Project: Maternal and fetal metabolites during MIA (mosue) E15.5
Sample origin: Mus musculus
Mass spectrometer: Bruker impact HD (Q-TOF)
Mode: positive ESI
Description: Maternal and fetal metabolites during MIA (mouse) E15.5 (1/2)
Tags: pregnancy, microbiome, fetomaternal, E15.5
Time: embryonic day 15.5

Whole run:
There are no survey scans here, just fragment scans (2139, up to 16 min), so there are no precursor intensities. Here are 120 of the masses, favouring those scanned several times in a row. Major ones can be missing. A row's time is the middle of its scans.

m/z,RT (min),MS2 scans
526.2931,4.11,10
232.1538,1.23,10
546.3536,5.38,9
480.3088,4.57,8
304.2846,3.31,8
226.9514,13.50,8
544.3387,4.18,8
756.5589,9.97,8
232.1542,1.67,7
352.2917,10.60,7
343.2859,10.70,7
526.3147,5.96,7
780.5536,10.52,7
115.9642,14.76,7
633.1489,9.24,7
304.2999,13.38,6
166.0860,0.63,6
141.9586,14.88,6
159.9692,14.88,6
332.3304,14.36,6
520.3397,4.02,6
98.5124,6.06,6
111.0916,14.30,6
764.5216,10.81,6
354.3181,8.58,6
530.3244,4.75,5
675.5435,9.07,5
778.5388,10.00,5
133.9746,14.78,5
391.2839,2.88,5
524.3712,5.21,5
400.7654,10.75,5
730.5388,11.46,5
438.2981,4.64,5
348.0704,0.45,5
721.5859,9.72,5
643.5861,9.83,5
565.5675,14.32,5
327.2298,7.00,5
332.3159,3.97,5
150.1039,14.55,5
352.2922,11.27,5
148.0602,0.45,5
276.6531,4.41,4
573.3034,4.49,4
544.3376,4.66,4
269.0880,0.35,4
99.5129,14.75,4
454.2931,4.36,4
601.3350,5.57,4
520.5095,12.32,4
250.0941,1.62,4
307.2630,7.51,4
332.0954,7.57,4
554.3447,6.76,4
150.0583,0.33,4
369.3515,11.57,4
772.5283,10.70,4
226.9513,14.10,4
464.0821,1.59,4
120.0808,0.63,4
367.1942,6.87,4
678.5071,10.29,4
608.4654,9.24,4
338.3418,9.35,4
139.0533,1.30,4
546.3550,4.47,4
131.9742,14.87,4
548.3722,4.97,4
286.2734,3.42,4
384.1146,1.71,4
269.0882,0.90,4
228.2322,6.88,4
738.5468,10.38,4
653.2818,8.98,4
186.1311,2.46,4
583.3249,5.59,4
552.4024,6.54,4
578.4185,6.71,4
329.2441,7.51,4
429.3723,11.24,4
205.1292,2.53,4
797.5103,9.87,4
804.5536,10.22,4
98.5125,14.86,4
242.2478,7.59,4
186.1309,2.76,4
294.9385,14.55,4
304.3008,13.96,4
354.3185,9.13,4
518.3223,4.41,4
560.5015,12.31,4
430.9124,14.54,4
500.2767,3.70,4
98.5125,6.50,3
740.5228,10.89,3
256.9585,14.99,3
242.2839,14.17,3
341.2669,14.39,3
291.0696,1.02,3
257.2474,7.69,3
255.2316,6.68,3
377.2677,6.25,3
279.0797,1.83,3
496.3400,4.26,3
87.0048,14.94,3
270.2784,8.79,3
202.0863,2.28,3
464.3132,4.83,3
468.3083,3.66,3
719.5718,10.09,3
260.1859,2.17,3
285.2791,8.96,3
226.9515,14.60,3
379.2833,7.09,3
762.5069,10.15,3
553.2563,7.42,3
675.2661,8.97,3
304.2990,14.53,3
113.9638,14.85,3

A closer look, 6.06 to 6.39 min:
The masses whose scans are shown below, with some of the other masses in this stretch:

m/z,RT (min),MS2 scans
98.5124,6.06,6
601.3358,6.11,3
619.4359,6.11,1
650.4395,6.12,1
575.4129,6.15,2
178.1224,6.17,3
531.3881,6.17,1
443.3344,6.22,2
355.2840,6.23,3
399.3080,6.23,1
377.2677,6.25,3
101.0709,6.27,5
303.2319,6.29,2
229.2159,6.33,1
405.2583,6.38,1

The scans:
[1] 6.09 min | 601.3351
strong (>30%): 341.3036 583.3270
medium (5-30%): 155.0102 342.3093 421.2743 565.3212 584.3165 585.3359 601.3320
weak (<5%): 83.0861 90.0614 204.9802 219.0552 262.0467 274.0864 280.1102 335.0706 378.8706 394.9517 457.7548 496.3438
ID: Fragments: 341.3036 C21H41O3+, 335.0706 C9H20O11P+, 155.0102 C3H8O5P+, 83.0861 C6H11+. Likely the lipid LPI 18:0 (C27H53O12P, [M+H]+).

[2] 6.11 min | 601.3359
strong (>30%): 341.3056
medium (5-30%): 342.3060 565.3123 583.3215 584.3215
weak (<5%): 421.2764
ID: Tentatively the lipid LPI 18:0 (C27H53O12P, [M+H]+). This scan alone may not settle the call.

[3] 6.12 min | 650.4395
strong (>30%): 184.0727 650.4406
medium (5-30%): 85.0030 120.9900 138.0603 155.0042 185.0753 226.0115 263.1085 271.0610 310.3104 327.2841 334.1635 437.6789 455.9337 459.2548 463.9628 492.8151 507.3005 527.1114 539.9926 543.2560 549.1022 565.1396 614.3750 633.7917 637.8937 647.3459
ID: Assigned product ions: 310.3104 C20H40NO+, 184.0727 C5H15NO4P+. Tentatively the lipid PC 25:1;O (C33H64NO9P, [M+H]+).

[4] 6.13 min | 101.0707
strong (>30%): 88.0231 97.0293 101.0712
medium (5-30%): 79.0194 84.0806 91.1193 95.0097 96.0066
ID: Ion C4H9N2O+, likely [M+H]+ of C4H8N2O; structure open. Some main peaks are unassigned, so the spectrum may be mixed.

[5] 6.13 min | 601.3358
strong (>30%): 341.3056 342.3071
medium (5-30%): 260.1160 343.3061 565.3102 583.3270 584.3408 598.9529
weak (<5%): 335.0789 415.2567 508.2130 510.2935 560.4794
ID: Fragments: 565.3102 C27H50O10P+, 341.3056 C21H41O3+. Tentatively the lipid LPI 18:0 (C27H53O12P, [M+H]+).

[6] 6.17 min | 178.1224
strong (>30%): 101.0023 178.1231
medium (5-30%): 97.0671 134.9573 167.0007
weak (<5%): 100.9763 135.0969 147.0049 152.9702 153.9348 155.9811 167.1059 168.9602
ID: Best ion formula, uncertain: C11H16NO+.

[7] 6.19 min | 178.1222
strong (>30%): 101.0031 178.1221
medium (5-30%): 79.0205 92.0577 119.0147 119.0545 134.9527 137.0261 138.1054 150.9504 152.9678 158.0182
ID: Best ion formula, uncertain: C11H16NO+. Some main peaks are unassigned, so the spectrum may be mixed.

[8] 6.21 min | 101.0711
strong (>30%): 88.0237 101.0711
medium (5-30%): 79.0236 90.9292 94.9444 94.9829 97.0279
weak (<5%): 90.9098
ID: Best ion formula, uncertain: C4H9N2O+. Some main peaks are unassigned, so the spectrum may be mixed.

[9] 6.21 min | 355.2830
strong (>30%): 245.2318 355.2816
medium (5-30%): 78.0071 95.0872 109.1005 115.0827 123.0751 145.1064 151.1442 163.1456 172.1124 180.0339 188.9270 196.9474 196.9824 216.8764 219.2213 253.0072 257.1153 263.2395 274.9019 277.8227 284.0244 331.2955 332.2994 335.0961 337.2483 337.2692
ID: Best ion formula, uncertain: C21H39O4+. Some main peaks are unassigned, so the spectrum may be mixed.

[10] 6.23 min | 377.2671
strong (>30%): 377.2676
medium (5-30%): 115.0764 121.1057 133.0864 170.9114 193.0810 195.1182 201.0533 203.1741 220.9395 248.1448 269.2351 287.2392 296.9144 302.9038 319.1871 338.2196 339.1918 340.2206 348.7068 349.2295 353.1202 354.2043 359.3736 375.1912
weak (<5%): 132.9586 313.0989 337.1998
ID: Best ion formula, uncertain: C21H38NaO4+. This ion alone may not settle the call.

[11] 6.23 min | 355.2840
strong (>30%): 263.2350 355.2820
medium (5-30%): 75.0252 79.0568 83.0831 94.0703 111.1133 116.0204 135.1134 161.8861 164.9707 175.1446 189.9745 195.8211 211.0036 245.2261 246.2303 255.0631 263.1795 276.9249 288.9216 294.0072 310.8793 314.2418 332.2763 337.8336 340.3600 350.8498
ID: Fragment formulas: 263.2350 C18H31O+, 245.2261 C18H29+. Best ion formula, uncertain: C21H39O4+.

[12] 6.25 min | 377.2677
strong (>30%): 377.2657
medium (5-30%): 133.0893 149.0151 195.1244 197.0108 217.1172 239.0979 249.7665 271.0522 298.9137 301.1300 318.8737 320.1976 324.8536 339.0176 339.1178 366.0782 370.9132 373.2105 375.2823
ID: Best ion formula, uncertain: C21H38NaO4+. This ion alone may not settle the call.

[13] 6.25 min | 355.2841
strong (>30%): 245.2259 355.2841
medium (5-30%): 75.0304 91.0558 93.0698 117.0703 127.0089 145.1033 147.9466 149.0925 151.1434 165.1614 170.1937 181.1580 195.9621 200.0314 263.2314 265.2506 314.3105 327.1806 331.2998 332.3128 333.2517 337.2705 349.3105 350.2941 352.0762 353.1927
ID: The ion is C21H39O4+.

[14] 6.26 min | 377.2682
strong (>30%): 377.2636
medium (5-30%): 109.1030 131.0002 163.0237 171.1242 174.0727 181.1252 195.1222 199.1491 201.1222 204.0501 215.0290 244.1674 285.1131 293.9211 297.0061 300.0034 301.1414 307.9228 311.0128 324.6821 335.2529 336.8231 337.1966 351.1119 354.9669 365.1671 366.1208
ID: Best ion formula, uncertain: C21H38NaO4+. This ion alone may not settle the call. Some main peaks are unassigned, so the spectrum may be mixed.

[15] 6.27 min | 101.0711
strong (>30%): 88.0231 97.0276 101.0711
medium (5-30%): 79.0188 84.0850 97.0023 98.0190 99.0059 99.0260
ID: Ion C4H9N2O+, likely [M+H]+ of C4H8N2O; structure open. Some main peaks are unassigned, so the spectrum may be mixed.

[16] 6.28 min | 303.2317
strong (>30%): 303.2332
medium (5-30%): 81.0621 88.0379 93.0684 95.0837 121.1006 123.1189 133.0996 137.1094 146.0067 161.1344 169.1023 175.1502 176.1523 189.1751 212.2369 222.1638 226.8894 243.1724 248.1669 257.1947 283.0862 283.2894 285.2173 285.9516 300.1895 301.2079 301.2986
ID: Small ions: 121.1006 C9H13+, 88.0379 C3H6NO2+.

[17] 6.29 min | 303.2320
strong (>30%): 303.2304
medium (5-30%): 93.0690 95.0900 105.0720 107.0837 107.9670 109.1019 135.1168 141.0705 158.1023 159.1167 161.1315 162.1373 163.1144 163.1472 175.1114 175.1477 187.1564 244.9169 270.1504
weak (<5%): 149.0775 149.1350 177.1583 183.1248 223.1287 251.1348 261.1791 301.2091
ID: Fragments: 175.1477 C13H19+, 163.1472 C12H19+, 159.1167 C12H15+, 93.0690 C7H9+. The ion is C20H31O2+.

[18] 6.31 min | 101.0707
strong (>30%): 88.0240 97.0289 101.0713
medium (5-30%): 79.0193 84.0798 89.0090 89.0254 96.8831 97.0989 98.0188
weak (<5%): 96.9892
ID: Ion C4H9N2O+, likely [M+H]+ of C4H8N2O; structure open. Some main peaks are unassigned, so the spectrum may be mixed.

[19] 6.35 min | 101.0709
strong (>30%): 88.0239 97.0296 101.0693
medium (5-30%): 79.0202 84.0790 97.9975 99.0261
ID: Ion C4H9N2O+, likely [M+H]+ of C4H8N2O; structure open. Some main peaks are unassigned, so the spectrum may be mixed.

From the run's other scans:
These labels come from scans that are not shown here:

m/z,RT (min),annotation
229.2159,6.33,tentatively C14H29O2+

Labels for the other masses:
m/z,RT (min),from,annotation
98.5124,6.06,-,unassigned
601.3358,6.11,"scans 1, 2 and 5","likely LPI 18:0, C27H53O12P [M+H]+"
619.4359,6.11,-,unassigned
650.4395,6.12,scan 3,"tentatively PC 25:1;O, C33H64NO9P [M+H]+"
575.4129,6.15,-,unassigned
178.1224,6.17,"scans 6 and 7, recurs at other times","tentatively C11H16NO+ (perhaps background, or a peak's tail)"
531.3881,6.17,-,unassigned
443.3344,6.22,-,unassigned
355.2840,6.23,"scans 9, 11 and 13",tentatively C21H39O4+ (the spectrum may be mixed)
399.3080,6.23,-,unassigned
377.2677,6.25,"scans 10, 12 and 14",tentatively C21H38NaO4+
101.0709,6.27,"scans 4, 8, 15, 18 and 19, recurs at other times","probably C4H8N2O [M+H]+ (the spectrum may be mixed) (perhaps background, or a peak's tail)"
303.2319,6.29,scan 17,probably C20H31O2+
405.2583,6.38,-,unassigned